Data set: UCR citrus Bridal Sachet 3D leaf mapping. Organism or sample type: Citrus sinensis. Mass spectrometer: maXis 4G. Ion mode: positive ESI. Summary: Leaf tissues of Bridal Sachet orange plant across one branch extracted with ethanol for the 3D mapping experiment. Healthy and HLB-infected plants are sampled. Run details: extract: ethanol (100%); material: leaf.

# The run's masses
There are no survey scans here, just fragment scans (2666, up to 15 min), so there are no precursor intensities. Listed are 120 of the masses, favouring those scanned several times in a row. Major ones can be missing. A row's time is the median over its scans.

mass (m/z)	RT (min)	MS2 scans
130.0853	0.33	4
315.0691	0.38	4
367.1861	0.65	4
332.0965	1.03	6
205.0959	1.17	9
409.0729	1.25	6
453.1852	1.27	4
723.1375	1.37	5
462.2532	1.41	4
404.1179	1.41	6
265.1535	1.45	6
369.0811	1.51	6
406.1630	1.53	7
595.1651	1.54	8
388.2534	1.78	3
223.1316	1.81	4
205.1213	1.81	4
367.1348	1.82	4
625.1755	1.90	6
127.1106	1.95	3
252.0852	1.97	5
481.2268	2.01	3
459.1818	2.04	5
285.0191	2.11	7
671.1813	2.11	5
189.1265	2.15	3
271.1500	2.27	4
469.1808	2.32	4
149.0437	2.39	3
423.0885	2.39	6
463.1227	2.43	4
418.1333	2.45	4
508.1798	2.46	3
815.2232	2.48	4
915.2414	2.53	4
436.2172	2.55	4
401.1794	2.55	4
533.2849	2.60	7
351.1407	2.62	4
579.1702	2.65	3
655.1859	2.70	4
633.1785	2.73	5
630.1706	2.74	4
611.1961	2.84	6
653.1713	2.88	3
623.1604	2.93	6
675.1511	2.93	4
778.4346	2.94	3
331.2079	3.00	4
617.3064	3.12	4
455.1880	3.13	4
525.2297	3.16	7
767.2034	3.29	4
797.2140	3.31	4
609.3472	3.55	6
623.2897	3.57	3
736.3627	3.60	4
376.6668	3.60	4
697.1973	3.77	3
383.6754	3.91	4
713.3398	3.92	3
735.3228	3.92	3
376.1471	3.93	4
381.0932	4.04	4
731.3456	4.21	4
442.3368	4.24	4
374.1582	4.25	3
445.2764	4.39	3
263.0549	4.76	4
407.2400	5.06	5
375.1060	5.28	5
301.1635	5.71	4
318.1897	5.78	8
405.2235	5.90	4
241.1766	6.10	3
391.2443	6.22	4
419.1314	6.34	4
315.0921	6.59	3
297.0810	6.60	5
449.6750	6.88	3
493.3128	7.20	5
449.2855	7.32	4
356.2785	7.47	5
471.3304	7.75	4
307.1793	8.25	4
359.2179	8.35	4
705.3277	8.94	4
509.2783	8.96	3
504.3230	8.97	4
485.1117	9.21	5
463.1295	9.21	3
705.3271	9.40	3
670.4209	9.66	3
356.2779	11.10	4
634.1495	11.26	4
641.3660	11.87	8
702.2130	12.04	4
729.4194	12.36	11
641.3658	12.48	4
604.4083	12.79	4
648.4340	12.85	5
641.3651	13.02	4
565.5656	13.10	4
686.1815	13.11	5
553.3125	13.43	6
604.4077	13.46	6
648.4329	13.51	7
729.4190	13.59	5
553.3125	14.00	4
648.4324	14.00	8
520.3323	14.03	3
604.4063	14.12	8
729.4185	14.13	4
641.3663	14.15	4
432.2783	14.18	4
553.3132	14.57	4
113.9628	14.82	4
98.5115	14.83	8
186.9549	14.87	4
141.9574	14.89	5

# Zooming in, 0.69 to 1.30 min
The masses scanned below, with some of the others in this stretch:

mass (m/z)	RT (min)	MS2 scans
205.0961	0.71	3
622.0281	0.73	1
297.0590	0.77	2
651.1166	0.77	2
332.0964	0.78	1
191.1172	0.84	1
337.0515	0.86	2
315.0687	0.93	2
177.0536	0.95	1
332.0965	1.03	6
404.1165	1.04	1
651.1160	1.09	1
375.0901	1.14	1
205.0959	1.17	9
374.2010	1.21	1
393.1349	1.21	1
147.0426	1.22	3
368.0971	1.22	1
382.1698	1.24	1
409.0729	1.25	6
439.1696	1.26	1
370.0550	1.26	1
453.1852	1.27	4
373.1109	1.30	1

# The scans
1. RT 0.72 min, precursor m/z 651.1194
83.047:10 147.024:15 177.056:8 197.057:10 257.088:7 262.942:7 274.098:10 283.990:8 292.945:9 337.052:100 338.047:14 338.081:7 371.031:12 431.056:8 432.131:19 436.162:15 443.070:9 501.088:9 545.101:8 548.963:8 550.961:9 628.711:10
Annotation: Ion formula probably C26H28NaO18+. A better scan would help confirm this.
Assigned peaks: 257.088 = C8H17O9+; 177.056 = C10H9O3+

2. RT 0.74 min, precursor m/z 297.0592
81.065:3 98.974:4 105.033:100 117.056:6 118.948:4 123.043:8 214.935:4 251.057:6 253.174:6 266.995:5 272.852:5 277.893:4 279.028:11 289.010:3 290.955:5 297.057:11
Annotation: Ion C13H13O8+, likely [M+H]+ of C13H12O8; structure open. A better scan would help confirm this.
Ranked candidates for C13H12O8 [M+H]+: 2-(2-benzoyloxy-2-oxoethyl)-2-hydroxybutanedioic acid, O=C(O)CC(O)(CC(=O)OC(=O)c1ccccc1)C(=O)O: 0.08; 2-benzoyloxypropane-1,2,3-tricarboxylic acid, O=C(O)CC(CC(=O)O)(OC(=O)c1ccccc1)C(=O)O: 0.05; something else: 0.87
Assigned peaks: 297.057 = C13H13O8+ (precursor); 251.057 = C12H11O6+ (loss of CH2O2); 123.043 = C7H7O2+; 117.056 = C5H9O3+; 105.033 = C7H5O+

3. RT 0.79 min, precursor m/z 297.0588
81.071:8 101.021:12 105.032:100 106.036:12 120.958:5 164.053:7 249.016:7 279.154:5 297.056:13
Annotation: Ion C13H13O8+, likely [M+H]+ of C13H12O8; structure open. A better scan would help confirm this.
Ranked candidates for C13H12O8 [M+H]+: 2-(2-benzoyloxy-2-oxoethyl)-2-hydroxybutanedioic acid, O=C(O)CC(O)(CC(=O)OC(=O)c1ccccc1)C(=O)O: 0.08; 2-benzoyloxypropane-1,2,3-tricarboxylic acid, O=C(O)CC(CC(=O)O)(OC(=O)c1ccccc1)C(=O)O: 0.05; something else: 0.87
Assigned peaks: 297.056 = C13H13O8+ (precursor); 105.032 = C7H5O+; 81.071 = C6H9+

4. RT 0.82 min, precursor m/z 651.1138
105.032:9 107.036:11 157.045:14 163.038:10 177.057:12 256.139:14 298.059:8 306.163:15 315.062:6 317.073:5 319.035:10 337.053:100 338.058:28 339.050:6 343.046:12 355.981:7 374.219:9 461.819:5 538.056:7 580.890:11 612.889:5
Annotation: Ion formula probably C26H28NaO18+.
Assigned peaks: 317.073 = C9H17O12+; 157.045 = C5H10NaO4+

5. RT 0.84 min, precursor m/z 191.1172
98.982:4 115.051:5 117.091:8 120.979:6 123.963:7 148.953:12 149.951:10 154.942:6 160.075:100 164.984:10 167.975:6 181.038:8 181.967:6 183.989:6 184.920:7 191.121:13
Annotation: Ion formula probably C11H15N2O+.
Ranked candidates for C11H14N2O [M+H]+: N-Methylserotonin, CNCCc1c[nH]c2ccc(O)cc12: 0.18; something else: 0.82
Assigned peaks: 160.075 = C10H10NO+ (loss of CH5N)

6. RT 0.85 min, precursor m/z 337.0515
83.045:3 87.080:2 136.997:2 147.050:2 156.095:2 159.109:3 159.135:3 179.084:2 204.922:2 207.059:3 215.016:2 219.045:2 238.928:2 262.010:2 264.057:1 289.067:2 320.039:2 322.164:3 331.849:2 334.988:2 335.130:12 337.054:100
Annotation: Ion formula probably C13H14NaO9+. This ion alone may not settle the call.

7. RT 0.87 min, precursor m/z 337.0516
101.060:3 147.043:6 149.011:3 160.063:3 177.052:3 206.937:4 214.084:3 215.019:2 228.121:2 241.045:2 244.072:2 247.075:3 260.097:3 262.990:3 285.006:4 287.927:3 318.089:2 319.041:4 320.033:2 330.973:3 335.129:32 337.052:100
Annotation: Ion formula probably C13H14NaO9+. This ion alone may not settle the call.

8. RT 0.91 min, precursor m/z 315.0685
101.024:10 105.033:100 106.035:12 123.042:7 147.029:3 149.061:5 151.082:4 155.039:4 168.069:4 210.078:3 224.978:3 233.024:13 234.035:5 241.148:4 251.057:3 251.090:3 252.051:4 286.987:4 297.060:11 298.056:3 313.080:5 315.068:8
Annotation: Ion formula probably C13H15O9+. This ion alone may not settle the call.
Assigned peaks: 315.068 = C13H15O9+ (precursor); 297.060 = C13H13O8+ (loss of H2O); 123.042 = C7H7O2+; 105.033 = C7H5O+; 101.024 = C4H5O3+

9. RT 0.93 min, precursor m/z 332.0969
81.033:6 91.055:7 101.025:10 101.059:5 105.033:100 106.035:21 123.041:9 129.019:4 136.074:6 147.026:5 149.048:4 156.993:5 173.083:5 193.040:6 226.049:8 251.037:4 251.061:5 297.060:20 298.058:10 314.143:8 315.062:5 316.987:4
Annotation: Ion C13H18NO9+, likely [M+NH4]+ of C13H14O9; structure open. A better scan would help confirm this.
Ranked candidates for C13H14O9 [M+NH4]+: 2-benzoyloxy-3,4,5-trihydroxyhexanedioic acid, O=C(OC(C(=O)O)C(O)C(O)C(O)C(=O)O)c1ccccc1: 0.45; O=C(OC(C(O)C(=O)O)C(O)C(O)C(=O)O)c1ccccc1 (in silico): 0.04; something else: 0.51
Assigned peaks: 297.060 = C13H13O8+ (loss of H2O + NH3); 251.037 = C8H11O9+ (loss of C5H7N); 129.019 = C5H5O4+; 105.033 = C7H5O+; 101.059 = C5H9O2+; 101.025 = C4H5O3+; 91.055 = C7H7+; 81.033 = C5H5O+

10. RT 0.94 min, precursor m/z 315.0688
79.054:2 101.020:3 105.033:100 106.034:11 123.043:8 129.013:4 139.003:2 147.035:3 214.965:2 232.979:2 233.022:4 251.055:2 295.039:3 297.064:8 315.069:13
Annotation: Ion formula probably C13H15O9+. This ion alone may not settle the call.
Assigned peaks: 315.069 = C13H15O9+ (precursor); 123.043 = C7H7O2+; 105.033 = C7H5O+

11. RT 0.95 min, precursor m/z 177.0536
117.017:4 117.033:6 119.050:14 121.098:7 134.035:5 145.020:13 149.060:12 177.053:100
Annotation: Ion C10H9O3+, likely [M+H]+ of C10H8O3; structure open.
Ranked candidates for C10H8O3 [M+H]+: 5-methoxy-2-benzofuran-4-carbaldehyde, COc1ccc2cocc2c1C=O: 0.14; methyl 8-oxobicyclo[3.2.1]octa-1,3,5-triene-3-carboxylate, COC(=O)C1=CC2=CCC(=C1)C2=O: 0.08; 7-methoxy-2-benzofuran-5-carbaldehyde, COc1cc(C=O)cc2cocc12: 0.06; 5-methoxy-1-benzofuran-7-carbaldehyde, COc1cc(C=O)c2occc2c1: 0.04; something else: 0.68
Assigned peaks: 177.053 = C10H9O3+ (precursor); 149.060 = C9H9O2+ (loss of CO); 119.050 = C8H7O+ (loss of C2H2O2); 117.033 = C8H5O+ (loss of C2H4O2)

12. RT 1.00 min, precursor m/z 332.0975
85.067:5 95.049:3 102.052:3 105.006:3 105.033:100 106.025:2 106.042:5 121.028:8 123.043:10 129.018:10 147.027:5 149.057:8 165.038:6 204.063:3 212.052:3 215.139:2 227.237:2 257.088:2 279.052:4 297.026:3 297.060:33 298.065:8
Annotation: Ion C13H18NO9+, likely [M+NH4]+ of C13H14O9; structure open. A better scan would help confirm this.
Ranked candidates for C13H14O9 [M+NH4]+: 2-benzoyloxy-3,4,5-trihydroxyhexanedioic acid, O=C(OC(C(=O)O)C(O)C(O)C(O)C(=O)O)c1ccccc1: 0.45; O=C(OC(C(O)C(=O)O)C(O)C(O)C(=O)O)c1ccccc1 (in silico): 0.04; something else: 0.51
Assigned peaks: 297.060 = C13H13O8+ (loss of H2O + NH3); 165.038 = C5H9O6+; 147.027 = C5H7O5+; 129.018 = C5H5O4+; 123.043 = C7H7O2+; 121.028 = C7H5O2+; 105.033 = C7H5O+

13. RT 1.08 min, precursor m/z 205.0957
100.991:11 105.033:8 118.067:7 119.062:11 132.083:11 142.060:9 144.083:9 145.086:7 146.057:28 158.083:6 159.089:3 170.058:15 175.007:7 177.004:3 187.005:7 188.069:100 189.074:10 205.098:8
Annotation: Likely Tryptophan, NC(Cc1c[nH]c2ccccc12)C(=O)O (C11H12N2O2, [M+H]+). A better scan would help confirm this.
Ranked candidates for C11H12N2O2 [M+H]+: Tryptophan, NC(Cc1c[nH]c2ccccc12)C(=O)O: 0.87; something else: 0.13
Assigned peaks: 205.098 = C11H13N2O2+ (precursor); 188.069 = C11H10NO2+ (loss of NH3); 170.058 = C11H8NO+ (loss of H2O + NH3); 105.033 = C7H5O+

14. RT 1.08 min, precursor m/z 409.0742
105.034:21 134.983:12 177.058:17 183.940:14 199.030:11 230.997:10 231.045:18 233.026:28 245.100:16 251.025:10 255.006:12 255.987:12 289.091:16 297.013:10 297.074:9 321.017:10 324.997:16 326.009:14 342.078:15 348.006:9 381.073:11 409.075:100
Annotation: The ion is C16H18NaO11+. This ion alone may not settle the call.

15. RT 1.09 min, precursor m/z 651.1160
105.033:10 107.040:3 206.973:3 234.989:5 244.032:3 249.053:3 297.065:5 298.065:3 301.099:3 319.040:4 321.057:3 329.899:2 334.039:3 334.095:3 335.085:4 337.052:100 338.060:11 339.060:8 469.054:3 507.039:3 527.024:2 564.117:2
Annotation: Elutes with scan 9, and together they fit one molecule, C13H14O9, as [M+NH4]+ there and [2M+Na]+ here. The ion is then C26H28NaO18+.
Assigned peaks: 105.033 = C7H5O+

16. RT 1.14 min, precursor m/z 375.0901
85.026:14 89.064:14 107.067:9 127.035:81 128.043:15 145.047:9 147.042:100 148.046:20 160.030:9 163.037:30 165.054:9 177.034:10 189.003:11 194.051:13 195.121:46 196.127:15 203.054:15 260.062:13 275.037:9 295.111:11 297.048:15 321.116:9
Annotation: The ion is C15H19O11+. A better scan would help confirm this.

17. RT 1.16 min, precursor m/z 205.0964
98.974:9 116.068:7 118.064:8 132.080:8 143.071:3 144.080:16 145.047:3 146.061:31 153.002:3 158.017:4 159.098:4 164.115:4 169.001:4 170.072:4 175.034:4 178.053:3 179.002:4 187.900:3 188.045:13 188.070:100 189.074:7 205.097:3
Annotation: Likely Tryptophan, NC(Cc1c[nH]c2ccccc12)C(=O)O (C11H12N2O2, [M+H]+). A better scan would help confirm this.
Ranked candidates for C11H12N2O2 [M+H]+: Tryptophan, NC(Cc1c[nH]c2ccccc12)C(=O)O: 0.87; something else: 0.13
Assigned peaks: 205.097 = C11H13N2O2+ (precursor); 188.070 = C11H10NO2+ (loss of NH3); 146.061 = C9H8NO+ (loss of C2H5NO); 144.080 = C10H10N+ (loss of CH3NO2); 132.080 = C9H10N+ (*Cc1c[nH]c2ccccc12); 118.064 = C8H8N+ (*c1c[nH]c2ccccc12); 116.068 = C5H10NO2+ (loss of C6H3N)

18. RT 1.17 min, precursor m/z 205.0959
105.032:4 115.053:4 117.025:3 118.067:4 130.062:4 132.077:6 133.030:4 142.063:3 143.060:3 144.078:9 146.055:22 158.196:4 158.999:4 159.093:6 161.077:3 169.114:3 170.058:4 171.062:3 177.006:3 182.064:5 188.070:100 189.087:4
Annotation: Likely Tryptophan, NC(Cc1c[nH]c2ccccc12)C(=O)O (C11H12N2O2, [M+H]+). A better scan would help confirm this.
Ranked candidates for C11H12N2O2 [M+H]+: Tryptophan, NC(Cc1c[nH]c2ccccc12)C(=O)O: 0.87; something else: 0.13
Assigned peaks: 188.070 = C11H10NO2+ (loss of NH3)

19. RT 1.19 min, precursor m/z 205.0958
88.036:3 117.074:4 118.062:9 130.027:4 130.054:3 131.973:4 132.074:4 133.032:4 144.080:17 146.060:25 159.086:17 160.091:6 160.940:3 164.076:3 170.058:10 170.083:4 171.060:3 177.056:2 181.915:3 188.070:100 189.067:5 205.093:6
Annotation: Likely Tryptophan, NC(Cc1c[nH]c2ccccc12)C(=O)O (C11H12N2O2, [M+H]+). Class: Indoles and derivatives.
Ranked candidates for C11H12N2O2 [M+H]+: Tryptophan, NC(Cc1c[nH]c2ccccc12)C(=O)O: 0.80; something else: 0.20
Assigned peaks: 189.067 = C10H9N2O2+ (loss of CH4); 188.070 = C11H10NO2+ (loss of NH3); 170.058 = C11H8NO+ (loss of H2O + NH3); 146.060 = C9H8NO+ (loss of C2H5NO); 144.080 = C10H10N+ (loss of CH3NO2)

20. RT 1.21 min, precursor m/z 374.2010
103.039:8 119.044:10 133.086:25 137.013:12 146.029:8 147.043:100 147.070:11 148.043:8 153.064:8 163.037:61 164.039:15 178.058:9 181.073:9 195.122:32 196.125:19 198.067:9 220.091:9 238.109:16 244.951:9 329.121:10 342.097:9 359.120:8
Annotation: Tentatively OCCOCCOCCOCCOC1OC(CO)C(O)C(O)C1O or a related isomer (C14H28O10, [M+NH4]+). A better scan would help confirm this.
Assigned peaks: 195.122 = C8H19O5+; 163.037 = C9H7O3+; 147.043 = C9H7O2+; 133.086 = C6H13O3+; 103.039 = C4H7O3+

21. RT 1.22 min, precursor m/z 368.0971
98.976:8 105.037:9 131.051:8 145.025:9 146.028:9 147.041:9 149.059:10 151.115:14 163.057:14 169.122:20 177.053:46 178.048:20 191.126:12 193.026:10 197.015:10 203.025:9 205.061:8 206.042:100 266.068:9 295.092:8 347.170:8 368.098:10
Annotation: Ion C16H18NO9+, likely [M+H]+ of C16H17NO9; structure open. A better scan would help confirm this.
Ranked candidates for C16H17NO9 [M+H]+: Xanthurenate-8-O-glucoside, O=C(O)c1cc(O)c2cccc(OC3OC(CO)C(O)C(O)C3O)c2n1: 0.17; O=C(O)c1cc(OC2OC(CO)C(O)C(O)C2O)c2cccc(O)c2n1: 0.03; something else: 0.80
Assigned peaks: 368.098 = C16H18NO9+ (precursor); 178.048 = C9H8NO3+; 177.053 = C10H9O3+; 149.059 = C9H9O2+

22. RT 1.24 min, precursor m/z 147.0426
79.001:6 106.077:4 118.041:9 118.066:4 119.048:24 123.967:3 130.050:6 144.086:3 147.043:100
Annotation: Ion formula probably C9H7O2+.
Assigned peaks: 147.043 = C9H7O2+ (precursor); 119.048 = C8H7O+ (loss of CO)

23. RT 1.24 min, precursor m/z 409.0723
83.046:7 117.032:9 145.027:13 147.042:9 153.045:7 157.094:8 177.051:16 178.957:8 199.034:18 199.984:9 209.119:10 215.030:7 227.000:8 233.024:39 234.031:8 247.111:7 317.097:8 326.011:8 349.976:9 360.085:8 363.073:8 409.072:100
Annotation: Likely O-Feruloylgalactaric acid, COc1cc(C=CC(=O)OC(C(=O)O)C(O)C(O)C(O)C(=O)O)ccc1O (C16H18O11, [M+Na]+). A better scan would help confirm this.
Ranked candidates for C16H18O11 [M+Na]+: O-Feruloylgalactaric acid, COc1cc(C=CC(=O)OC(C(=O)O)C(O)C(O)C(O)C(=O)O)ccc1O: 0.77; something else: 0.23
Assigned peaks: 409.072 = C16H18NaO11+ (precursor); 215.030 = C10H8NaO4+; 177.051 = C8H10NaO3+; 145.027 = C9H5O2+; 83.046 = C3H8NaO+

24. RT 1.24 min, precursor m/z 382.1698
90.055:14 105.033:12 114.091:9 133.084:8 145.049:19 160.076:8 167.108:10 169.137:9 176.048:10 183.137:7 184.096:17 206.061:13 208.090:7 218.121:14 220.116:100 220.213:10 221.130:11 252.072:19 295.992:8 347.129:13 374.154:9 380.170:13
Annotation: Tentatively CC(C)(COC1OC(CO)C(O)C(O)C1O)C(O)C(=O)NCCC(=O)O or a related isomer (C15H27NO10, [M+H]+). A better scan would help confirm this.
Ranked candidates for C15H27NO10 [M+H]+: CC(C)(COC1OC(CO)C(O)C(O)C1O)C(O)C(=O)NCCC(=O)O: 0.21; something else: 0.79
Assigned peaks: 347.129 = C15H23O9+ (loss of H2O + NH3); 252.072 = C8H14NO8+; 220.116 = C9H18NO5+; 206.061 = C14H8NO+; 184.096 = C9H14NO3+; 183.137 = C11H19O2+; 167.108 = C10H15O2+; 160.076 = C10H10NO+; 145.049 = C6H9O4+; 133.084 = C6H13O3+; 114.091 = C6H12NO+; 105.033 = C7H5O+; 90.055 = C3H8NO2+

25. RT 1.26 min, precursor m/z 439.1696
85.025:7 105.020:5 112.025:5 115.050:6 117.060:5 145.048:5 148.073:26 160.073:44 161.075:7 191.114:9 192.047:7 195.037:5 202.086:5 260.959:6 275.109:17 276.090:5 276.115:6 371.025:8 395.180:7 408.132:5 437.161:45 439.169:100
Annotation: Ion C20H27N2O9+, likely [M+H]+ of C20H26N2O9; structure open. A better scan would help confirm this.
Ranked candidates for C20H26N2O9 [M+H]+: CNCCc1c[nH]c2ccc(OC3OC(COC(=O)CC(=O)O)C(O)C(O)C3O)cc12 (in silico): 0.16; something else: 0.84
Assigned peaks: 439.169 = C20H27N2O9+ (precursor); 395.180 = C19H27N2O7+ (loss of CO2); 202.086 = C12H12NO2+; 145.048 = C6H9O4+; 115.050 = C4H7N2O2+; 112.025 = CH6NO5+

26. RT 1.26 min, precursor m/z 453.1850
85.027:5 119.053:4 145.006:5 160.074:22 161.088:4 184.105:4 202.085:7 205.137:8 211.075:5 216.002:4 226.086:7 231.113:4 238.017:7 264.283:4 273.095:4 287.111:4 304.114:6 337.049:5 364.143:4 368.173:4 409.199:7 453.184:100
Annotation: Ion C21H29N2O9+, likely [M+H]+ of C21H28N2O9; structure open. A better scan would help confirm this.
Ranked candidates for C21H28N2O9 [M+H]+: CN(C)CCc1c[nH]c2ccc(OC3OC(COC(=O)CC(=O)O)C(O)C(O)C3O)cc12 (in silico): 0.10; CN(C)CCc1c[nH]c2cccc(OC3OC(COC(=O)CC(=O)O)C(O)C(O)C3O)c12 (in silico): 0.05; something else: 0.85
Assigned peaks: 453.184 = C21H29N2O9+ (precursor); 409.199 = C20H29N2O7+ (loss of CO2); 287.111 = C13H19O7+; 238.017 = C6H8NO9+; 231.113 = C13H15N2O2+; 226.086 = C14H12NO2+; 211.075 = C14H11O2+; 202.085 = C12H12NO2+; 160.074 = C10H10NO+; 85.027 = C4H5O2+

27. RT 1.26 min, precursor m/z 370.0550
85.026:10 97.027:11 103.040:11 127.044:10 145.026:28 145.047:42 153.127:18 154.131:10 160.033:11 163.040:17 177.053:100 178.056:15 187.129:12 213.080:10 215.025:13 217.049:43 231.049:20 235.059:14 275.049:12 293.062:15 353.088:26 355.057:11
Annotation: Candidate ion formulas, none certain: C13H17NNaO8S+ 0.16. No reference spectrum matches.

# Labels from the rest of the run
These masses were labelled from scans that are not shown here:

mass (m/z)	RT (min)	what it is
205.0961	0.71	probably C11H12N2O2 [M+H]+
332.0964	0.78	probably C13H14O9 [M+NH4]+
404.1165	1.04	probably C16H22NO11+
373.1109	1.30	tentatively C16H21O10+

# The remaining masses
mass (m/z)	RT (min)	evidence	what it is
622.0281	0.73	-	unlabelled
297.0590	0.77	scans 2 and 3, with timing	probably [M+H-H2O]+ of the molecule that gives 332.0964 (C13H14O9)
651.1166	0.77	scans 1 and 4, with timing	probably [2M+Na]+ of the molecule that gives 332.0964 (C13H14O9)
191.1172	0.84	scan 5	tentatively C11H15N2O+
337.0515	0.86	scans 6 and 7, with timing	probably [M+Na]+ of the molecule that gives 332.0964 (C13H14O9)
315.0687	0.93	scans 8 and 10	tentatively C13H15O9+
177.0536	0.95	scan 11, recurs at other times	probably C10H8O3 [M+H]+ (perhaps background, or a peak's tail)
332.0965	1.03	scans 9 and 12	probably C13H14O9 [M+NH4]+
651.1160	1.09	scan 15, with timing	probably [2M+Na]+ of the molecule that gives 332.0965 (C13H14O9)
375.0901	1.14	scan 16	probably C15H19O11+
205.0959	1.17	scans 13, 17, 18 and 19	likely Tryptophan, C11H12N2O2 [M+H]+
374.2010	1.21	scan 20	tentatively OCCOCCOCCOCCOC1OC(CO)C(O)C(O)C1O or an isomer, C14H28O10 [M+NH4]+, usually a lab contaminant
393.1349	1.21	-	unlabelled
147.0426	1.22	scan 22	tentatively C9H7O2+
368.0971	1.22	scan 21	probably C16H17NO9 [M+H]+
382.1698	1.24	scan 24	tentatively CC(C)(COC1OC(CO)C(O)C(O)C1O)C(O)C(=O)NCCC(=O)O or an isomer, C15H27NO10 [M+H]+
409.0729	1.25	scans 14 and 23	likely O-Feruloylgalactaric acid, C16H18O11 [M+Na]+
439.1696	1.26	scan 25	probably C20H26N2O9 [M+H]+
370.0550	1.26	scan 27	unlabelled
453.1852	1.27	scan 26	probably C21H28N2O9 [M+H]+

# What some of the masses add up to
- At 0.78 min, 4 masses probably come from one molecule, C13H14O9: 332.0964 [M+NH4]+, 337.0515 [M+Na]+, 297.0590 [M+H-H2O]+ and 651.1166 [2M+Na]+.
- At 1.03 min, 2 masses probably come from one molecule, C13H14O9: 332.0965 [M+NH4]+ and 651.1160 [2M+Na]+.